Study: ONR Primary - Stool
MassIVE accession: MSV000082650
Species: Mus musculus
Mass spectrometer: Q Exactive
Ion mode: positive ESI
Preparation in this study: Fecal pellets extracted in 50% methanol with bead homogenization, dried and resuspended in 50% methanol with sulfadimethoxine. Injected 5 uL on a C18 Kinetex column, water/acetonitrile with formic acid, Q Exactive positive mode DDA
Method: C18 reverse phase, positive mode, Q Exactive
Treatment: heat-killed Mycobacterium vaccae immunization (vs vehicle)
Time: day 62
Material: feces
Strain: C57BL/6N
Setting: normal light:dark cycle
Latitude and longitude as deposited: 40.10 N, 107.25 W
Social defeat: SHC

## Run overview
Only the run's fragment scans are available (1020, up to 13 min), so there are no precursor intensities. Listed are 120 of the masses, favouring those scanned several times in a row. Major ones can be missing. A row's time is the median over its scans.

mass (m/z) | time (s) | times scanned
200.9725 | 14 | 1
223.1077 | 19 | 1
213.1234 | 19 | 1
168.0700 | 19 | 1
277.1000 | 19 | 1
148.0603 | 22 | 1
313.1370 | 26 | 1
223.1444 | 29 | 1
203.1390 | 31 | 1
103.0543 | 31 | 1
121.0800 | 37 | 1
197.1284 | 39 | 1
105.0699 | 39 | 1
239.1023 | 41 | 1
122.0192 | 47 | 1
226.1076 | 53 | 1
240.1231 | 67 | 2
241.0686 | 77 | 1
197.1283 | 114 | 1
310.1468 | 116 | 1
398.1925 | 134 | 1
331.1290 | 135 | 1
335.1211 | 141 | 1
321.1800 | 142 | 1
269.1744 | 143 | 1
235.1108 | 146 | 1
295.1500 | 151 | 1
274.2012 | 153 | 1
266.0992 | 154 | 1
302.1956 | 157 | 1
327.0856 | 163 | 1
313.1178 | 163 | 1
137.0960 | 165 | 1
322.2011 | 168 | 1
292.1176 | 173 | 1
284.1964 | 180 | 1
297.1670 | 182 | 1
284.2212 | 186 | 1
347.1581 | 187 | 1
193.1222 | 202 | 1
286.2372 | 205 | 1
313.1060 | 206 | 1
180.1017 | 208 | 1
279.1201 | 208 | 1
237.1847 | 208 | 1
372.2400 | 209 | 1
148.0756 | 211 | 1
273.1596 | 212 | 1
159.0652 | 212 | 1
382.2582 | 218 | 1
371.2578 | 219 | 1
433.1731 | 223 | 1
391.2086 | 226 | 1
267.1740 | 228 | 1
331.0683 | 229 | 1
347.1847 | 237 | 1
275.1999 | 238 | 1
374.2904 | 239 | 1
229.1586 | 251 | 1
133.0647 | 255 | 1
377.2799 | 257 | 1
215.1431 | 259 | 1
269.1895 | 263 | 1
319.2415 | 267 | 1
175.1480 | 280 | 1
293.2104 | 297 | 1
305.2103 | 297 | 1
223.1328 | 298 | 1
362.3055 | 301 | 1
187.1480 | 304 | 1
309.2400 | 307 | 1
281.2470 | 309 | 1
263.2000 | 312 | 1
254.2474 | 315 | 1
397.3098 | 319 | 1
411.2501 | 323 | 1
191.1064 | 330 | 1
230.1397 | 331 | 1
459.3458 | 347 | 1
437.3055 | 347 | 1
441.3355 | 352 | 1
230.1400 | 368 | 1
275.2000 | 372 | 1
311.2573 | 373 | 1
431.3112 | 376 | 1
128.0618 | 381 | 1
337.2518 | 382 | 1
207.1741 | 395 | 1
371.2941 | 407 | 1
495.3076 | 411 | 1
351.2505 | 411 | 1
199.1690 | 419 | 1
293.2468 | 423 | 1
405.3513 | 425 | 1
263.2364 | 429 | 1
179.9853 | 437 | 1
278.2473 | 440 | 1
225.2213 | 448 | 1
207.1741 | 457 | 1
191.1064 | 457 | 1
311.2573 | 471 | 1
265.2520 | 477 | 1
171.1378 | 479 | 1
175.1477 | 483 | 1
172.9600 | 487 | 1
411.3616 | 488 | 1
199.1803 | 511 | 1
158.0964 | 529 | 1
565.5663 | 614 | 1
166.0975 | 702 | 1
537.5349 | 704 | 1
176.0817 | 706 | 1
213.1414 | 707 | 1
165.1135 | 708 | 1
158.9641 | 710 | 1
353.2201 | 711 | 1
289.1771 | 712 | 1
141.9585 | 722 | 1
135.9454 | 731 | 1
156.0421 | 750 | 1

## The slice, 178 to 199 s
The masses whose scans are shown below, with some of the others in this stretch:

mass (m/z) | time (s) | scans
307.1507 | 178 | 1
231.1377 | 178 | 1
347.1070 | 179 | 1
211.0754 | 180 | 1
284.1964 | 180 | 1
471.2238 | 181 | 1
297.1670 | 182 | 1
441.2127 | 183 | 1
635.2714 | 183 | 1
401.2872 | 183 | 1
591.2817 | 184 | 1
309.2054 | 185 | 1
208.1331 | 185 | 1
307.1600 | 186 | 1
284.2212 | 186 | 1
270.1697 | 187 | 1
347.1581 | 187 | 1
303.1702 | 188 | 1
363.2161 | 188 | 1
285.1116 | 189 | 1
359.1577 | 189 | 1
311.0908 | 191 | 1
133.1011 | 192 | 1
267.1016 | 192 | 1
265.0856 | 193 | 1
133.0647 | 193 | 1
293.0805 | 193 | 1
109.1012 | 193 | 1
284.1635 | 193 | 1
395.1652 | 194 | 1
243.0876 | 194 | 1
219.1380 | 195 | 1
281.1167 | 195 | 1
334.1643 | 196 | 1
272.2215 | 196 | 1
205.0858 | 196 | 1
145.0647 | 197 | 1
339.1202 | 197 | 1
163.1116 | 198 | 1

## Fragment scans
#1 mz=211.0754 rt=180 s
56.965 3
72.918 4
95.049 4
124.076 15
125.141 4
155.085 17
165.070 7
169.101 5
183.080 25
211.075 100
Composition C14H11O2+; not identified further. Estimated probability 0.94.
Assigned peaks:
- m/z 95.049 C6H7O+
- m/z 155.085 C12H11+ (loss of C2O2)
- m/z 165.070 C13H9+ (loss of CH2O2)
- m/z 183.080 C13H11O+ (loss of CO)
- m/z 211.075 C14H11O2+ (precursor)
Candidates for C14H12O3 [M+H-H2O]+, with the chance of each:
- Resveratrol, Oc1ccc(C=Cc2cc(O)cc(O)c2)cc1, p=0.19
- other, p=0.81

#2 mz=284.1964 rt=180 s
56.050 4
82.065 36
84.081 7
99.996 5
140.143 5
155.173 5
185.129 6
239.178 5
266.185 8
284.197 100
C14H26N3O3+; most likely C14H25N3O3 as [M+H]+. No structure assigned. Estimated probability 0.79.
Assigned peaks:
- m/z 56.050 C3H6N+
- m/z 82.065 C5H8N+
- m/z 84.081 C5H10N+
- m/z 140.143 C9H18N+
- m/z 185.129 C9H17N2O2+ (loss of C5H9NO)
- m/z 266.185 C14H24N3O2+ (loss of H2O)
- m/z 284.197 C14H26N3O3+ (precursor)

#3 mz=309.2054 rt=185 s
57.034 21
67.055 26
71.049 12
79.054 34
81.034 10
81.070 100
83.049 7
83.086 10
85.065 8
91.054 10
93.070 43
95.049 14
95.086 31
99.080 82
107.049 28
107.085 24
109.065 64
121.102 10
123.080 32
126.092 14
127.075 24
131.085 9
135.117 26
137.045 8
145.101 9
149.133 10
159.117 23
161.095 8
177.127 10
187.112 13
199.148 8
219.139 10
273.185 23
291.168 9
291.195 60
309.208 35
Composition C18H29O4+; not identified further. Estimated probability 1.00.
Assigned peaks:
- m/z 57.034 C3H5O+
- m/z 67.055 C5H7+
- m/z 71.049 C4H7O+
- m/z 79.054 C6H7+
- m/z 81.034 C5H5O+
- m/z 81.070 C6H9+
- m/z 83.049 C5H7O+
- m/z 83.086 C6H11+
- m/z 85.065 C5H9O+
- m/z 91.054 C7H7+
- m/z 93.070 C7H9+
- m/z 95.049 C6H7O+
- m/z 95.086 C7H11+
- m/z 99.080 C6H11O+
- m/z 107.049 C7H7O+
- m/z 107.085 C8H11+
- m/z 109.065 C7H9O+
- m/z 121.102 C9H13+
- m/z 123.080 C8H11O+
- m/z 127.075 C7H11O2+
- m/z 131.085 C10H11+
- m/z 135.117 C10H15+
- m/z 145.101 C11H13+
- m/z 149.133 C11H17+
- m/z 159.117 C12H15+
- m/z 161.095 C11H13O+
- m/z 177.127 C12H17O+
- m/z 199.148 C15H19+
- m/z 219.139 C14H19O2+ (loss of C4H10O2)
- m/z 273.185 C18H25O2+ (loss of 2 H2O)
- m/z 291.195 C18H27O3+ (loss of H2O)
- m/z 309.208 C18H29O4+ (precursor)

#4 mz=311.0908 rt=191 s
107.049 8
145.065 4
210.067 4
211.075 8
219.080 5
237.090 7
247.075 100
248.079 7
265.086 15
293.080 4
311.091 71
C18H15O5+; most likely C18H14O5 as [M+H]+. No structure assigned. Estimated probability 0.97.
Assigned peaks:
- m/z 107.049 C7H7O+
- m/z 145.065 C10H9O+
- m/z 211.075 C14H11O2+
- m/z 219.080 C16H11O+ (loss of C2H4O4)
- m/z 237.090 C16H13O2+ (loss of C2H2O3)
- m/z 247.075 C17H11O2+ (loss of CH2O2 + H2O)
- m/z 265.086 C17H13O3+ (loss of CH2O2)
- m/z 311.091 C18H15O5+ (precursor)

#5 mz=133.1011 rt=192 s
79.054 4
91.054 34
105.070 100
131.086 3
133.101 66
Composition C10H13+; not identified further. Estimated probability 1.00.
Assigned peaks:
- m/z 79.054 C6H7+ (loss of C4H6)
- m/z 91.054 C7H7+ (loss of C3H6)
- m/z 105.070 C8H9+ (loss of C2H4)
- m/z 133.101 C10H13+ (precursor)

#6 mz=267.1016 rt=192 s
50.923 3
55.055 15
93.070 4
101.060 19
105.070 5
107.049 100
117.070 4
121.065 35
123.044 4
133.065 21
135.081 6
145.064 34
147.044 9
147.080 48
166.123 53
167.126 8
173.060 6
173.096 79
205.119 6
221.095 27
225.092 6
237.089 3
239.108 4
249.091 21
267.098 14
Composition C17H15O3+; not identified further. Estimated probability 1.00.
Assigned peaks:
- m/z 55.055 C4H7+
- m/z 93.070 C7H9+
- m/z 101.060 C5H9O2+
- m/z 105.070 C8H9+
- m/z 107.049 C7H7O+
- m/z 117.070 C9H9+
- m/z 121.065 C8H9O+
- m/z 133.065 C9H9O+
- m/z 135.081 C9H11O+
- m/z 145.064 C10H9O+
- m/z 147.044 C9H7O2+
- m/z 147.080 C10H11O+
- m/z 173.060 C11H9O2+ (loss of C6H6O)
- m/z 221.095 C16H13O+ (loss of CH2O2)
- m/z 225.092 C15H13O2+ (loss of C2H2O)
- m/z 239.108 C16H15O2+ (loss of CO)
- m/z 249.091 C17H13O2+ (loss of H2O)

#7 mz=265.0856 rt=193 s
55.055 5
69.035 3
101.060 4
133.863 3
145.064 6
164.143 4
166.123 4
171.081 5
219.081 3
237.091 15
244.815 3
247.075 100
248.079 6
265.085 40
Composition C17H13O3+; not identified further. Estimated probability 1.00.
Assigned peaks:
- m/z 145.064 C10H9O+
- m/z 237.091 C16H13O2+ (loss of CO)
- m/z 247.075 C17H11O2+ (loss of H2O)
- m/z 265.085 C17H13O3+ (precursor)

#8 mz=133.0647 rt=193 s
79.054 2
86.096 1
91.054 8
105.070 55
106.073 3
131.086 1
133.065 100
Composition C9H9O+; not identified further. Estimated probability 1.00.
Assigned peaks:
- m/z 79.054 C6H7+ (loss of C3H2O)
- m/z 91.054 C7H7+ (loss of C2H2O)
- m/z 105.070 C8H9+ (loss of CO)
- m/z 133.065 C9H9O+ (precursor)

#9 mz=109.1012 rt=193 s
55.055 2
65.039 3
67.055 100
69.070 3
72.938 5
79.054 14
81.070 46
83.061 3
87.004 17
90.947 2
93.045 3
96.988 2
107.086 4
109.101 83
Composition C8H13+; not identified further. May be an in-source fragment. Estimated probability 1.00.
Assigned peaks:
- m/z 67.055 C5H7+ (loss of C3H6)
- m/z 79.054 C6H7+ (loss of C2H6)
- m/z 81.070 C6H9+ (loss of C2H4)
- m/z 109.101 C8H13+ (precursor)

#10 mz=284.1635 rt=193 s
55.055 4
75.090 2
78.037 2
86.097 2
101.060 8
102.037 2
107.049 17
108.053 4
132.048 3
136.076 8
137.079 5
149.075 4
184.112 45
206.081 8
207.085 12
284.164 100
C18H22NO2+; most likely C18H22NO2 as [M]+. No structure assigned. A better scan would help confirm this. Estimated probability 0.76.
Assigned peaks:
- m/z 55.055 C4H7+
- m/z 101.060 C5H9O2+
- m/z 107.049 C7H7O+
- m/z 136.076 C8H10NO+
- m/z 184.112 C13H14N+
- m/z 284.164 C18H22NO2+ (precursor)
Candidates for C18H22NO2 [M]+, with the chance of each:
- Cc1cc(-c2ccccc2)cc(C)[n+]1CCCCC(=O)O (in silico), p=0.12
- other, p=0.88

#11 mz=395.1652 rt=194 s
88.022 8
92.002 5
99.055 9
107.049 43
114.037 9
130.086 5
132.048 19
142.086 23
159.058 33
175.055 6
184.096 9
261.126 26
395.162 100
Composition C19H27N2O5S+; not identified further. Estimated probability 0.91.
Assigned peaks:
- m/z 88.022 C3H6NS+
- m/z 99.055 C4H7N2O+
- m/z 107.049 C7H7O+
- m/z 114.037 C5H8NS+
- m/z 130.086 C6H12NO2+
- m/z 132.048 C5H10NOS+
- m/z 142.086 C7H12NO2+
- m/z 159.058 C6H11N2OS+
- m/z 184.096 C9H14NO3+
- m/z 261.126 C11H21N2O3S+
- m/z 395.162 C19H27N2O5S+ (precursor)

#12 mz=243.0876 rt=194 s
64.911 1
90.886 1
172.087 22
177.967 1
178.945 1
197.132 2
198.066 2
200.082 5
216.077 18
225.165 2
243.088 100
lumichrome, Cc1cc2nc3[nH]c(=O)[nH]c(=O)c3nc2cc1C; C12H10N4O2, [M+H]+. No standard was run. Estimated probability 0.93. Likely class: Pteridines and derivatives.
Assigned peaks:
- m/z 172.087 C10H10N3+ (loss of C2HNO2)
- m/z 198.066 C11H8N3O+ (loss of CH3NO)
- m/z 200.082 C11H10N3O+ (loss of HNCO)
- m/z 216.077 C11H10N3O2+ (loss of HCN)
- m/z 243.088 C12H11N4O2+ (precursor)
Candidates for C12H10N4O2 [M+H]+, with the chance of each:
- lumichrome, Cc1cc2nc3[nH]c(=O)[nH]c(=O)c3nc2cc1C, p=0.93
- other, p=0.07

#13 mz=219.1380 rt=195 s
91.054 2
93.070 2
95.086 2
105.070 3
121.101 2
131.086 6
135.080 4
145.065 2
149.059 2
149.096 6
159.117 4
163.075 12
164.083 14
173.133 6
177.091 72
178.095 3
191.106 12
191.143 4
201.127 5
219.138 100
Composition C14H19O2+; not identified further. Estimated probability 0.99.
Assigned peaks:
- m/z 131.086 C10H11+ (loss of C4H8O2)
- m/z 135.080 C9H11O+ (loss of C5H8O)
- m/z 149.096 C10H13O+ (loss of C4H6O)
- m/z 159.117 C12H15+ (loss of C2H4O2)
- m/z 163.075 C10H11O2+ (loss of C4H8)
- m/z 164.083 C10H12O2+•
- m/z 173.133 C13H17+ (loss of CH2O2)
- m/z 177.091 C11H13O2+ (loss of C3H6)
- m/z 191.106 C12H15O2+ (loss of C2H4)
- m/z 191.143 C13H19O+ (loss of CO)
- m/z 201.127 C14H17O+ (loss of H2O)
- m/z 219.138 C14H19O2+ (precursor)
Candidates for C14H18O2 [M+H]+, with the chance of each:
- 2,2,7,7-tetramethyl-3,6-dihydrofuro[3,2-g][1]benzofuran, CC1(C)Cc2ccc3c(c2O1)OC(C)(C)C3, p=0.12
- 3,8-dimethyl-2,3,4,7,8,9-hexahydropyrano[2,3-g]chromene, CC1COc2cc3c(cc2C1)OCC(C)C3, p=0.05
- 2,2-dimethyl-7-(2-methylprop-2-enoxy)-3H-1-benzofuran, C=C(C)COc1cccc2c1OC(C)(C)C2, p=0.04
- other, p=0.79

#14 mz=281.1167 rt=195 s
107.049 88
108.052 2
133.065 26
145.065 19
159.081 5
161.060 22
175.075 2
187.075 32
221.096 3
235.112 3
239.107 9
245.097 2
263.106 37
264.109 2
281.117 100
Composition C18H17O3+; not identified further. Estimated probability 1.00.
Assigned peaks:
- m/z 107.049 C7H7O+
- m/z 133.065 C9H9O+
- m/z 145.065 C10H9O+
- m/z 159.081 C11H11O+
- m/z 161.060 C10H9O2+
- m/z 187.075 C12H11O2+ (loss of C6H6O)
- m/z 239.107 C16H15O2+ (loss of C2H2O)
- m/z 263.106 C18H15O2+ (loss of H2O)
- m/z 281.117 C18H17O3+ (precursor)

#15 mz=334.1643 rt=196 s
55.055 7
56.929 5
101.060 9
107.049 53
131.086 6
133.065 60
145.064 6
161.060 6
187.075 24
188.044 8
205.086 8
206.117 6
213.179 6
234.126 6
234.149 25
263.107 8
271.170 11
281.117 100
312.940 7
Composition C18H24NO5+; not identified further. Estimated probability 1.00.
Assigned peaks:
- m/z 55.055 C4H7+
- m/z 101.060 C5H9O2+
- m/z 107.049 C7H7O+
- m/z 131.086 C10H11+
- m/z 133.065 C9H9O+
- m/z 145.064 C10H9O+
- m/z 161.060 C10H9O2+
- m/z 187.075 C12H11O2+
- m/z 205.086 C12H13O3+
- m/z 206.117 C12H16NO2+
- m/z 234.149 C14H20NO2+
- m/z 263.107 C18H15O2+
- m/z 281.117 C18H17O3+ (loss of 2 H2O + NH3)

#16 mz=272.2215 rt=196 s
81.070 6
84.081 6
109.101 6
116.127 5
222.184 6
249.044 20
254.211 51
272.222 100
Composition C15H30NO3+; not identified further. Estimated probability 0.97.
Assigned peaks:
- m/z 81.070 C6H9+
- m/z 84.081 C5H10N+
- m/z 109.101 C8H13+
- m/z 254.211 C15H28NO2+ (loss of H2O)
- m/z 272.222 C15H30NO3+ (precursor)

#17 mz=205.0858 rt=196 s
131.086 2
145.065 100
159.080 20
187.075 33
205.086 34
Composition C12H13O3+; not identified further. Estimated probability 1.00.
Assigned peaks:
- m/z 145.065 C10H9O+ (loss of C2H4O2)
- m/z 159.080 C11H11O+ (loss of CH2O2)
- m/z 187.075 C12H11O2+ (loss of H2O)
- m/z 205.086 C12H13O3+ (precursor)

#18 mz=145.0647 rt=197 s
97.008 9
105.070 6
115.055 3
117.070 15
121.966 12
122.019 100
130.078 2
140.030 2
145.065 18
Composition C10H9O+; not identified further. A better scan would help confirm this. Much of the strong signal is not assigned to this ion.

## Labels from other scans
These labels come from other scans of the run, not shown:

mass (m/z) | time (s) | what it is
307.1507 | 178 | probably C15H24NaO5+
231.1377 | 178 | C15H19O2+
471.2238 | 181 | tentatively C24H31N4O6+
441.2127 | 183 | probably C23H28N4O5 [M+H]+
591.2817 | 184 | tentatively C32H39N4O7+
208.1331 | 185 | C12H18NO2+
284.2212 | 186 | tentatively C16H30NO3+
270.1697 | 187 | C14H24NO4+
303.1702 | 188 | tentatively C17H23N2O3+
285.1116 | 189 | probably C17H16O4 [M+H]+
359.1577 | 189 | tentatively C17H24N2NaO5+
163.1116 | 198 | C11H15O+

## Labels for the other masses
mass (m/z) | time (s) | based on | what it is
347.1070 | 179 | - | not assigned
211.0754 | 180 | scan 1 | C14H11O2+
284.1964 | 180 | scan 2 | probably C14H25N3O3 [M+H]+
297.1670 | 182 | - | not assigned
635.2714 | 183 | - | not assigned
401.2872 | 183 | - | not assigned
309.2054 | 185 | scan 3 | C18H29O4+
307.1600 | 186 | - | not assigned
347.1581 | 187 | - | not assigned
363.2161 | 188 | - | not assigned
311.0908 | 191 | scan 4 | probably C18H14O5 [M+H]+
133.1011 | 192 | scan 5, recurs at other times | C10H13+ (perhaps background, or a peak's tail)
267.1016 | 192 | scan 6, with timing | probably [M+H-H2O]+ of the molecule that gives 285.1116 (C17H16O4)
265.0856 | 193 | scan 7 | C17H13O3+
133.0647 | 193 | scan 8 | C9H9O+
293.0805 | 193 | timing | probably [M+H-H2O]+ of the molecule that gives 311.0908 (C18H14O5)
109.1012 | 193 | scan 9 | C8H13+
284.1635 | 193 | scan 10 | probably C18H22NO2 [M]+
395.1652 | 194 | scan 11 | C19H27N2O5S+
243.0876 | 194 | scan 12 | lumichrome, C12H10N4O2 [M+H]+
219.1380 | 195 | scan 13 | C14H19O2+
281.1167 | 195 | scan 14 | C18H17O3+
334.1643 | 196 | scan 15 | C18H24NO5+
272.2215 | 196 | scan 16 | C15H30NO3+
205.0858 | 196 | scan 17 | C12H13O3+
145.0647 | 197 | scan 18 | probably C10H9O+ (the spectrum may be mixed)
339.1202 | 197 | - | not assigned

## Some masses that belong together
- At 189 s, 2 masses probably come from one molecule, C17H16O4: 285.1116 [M+H]+ and 267.1016 [M+H-H2O]+.
- At 191 s, 2 masses probably come from one molecule, C18H14O5: 311.0908 [M+H]+ and 293.0805 [M+H-H2O]+.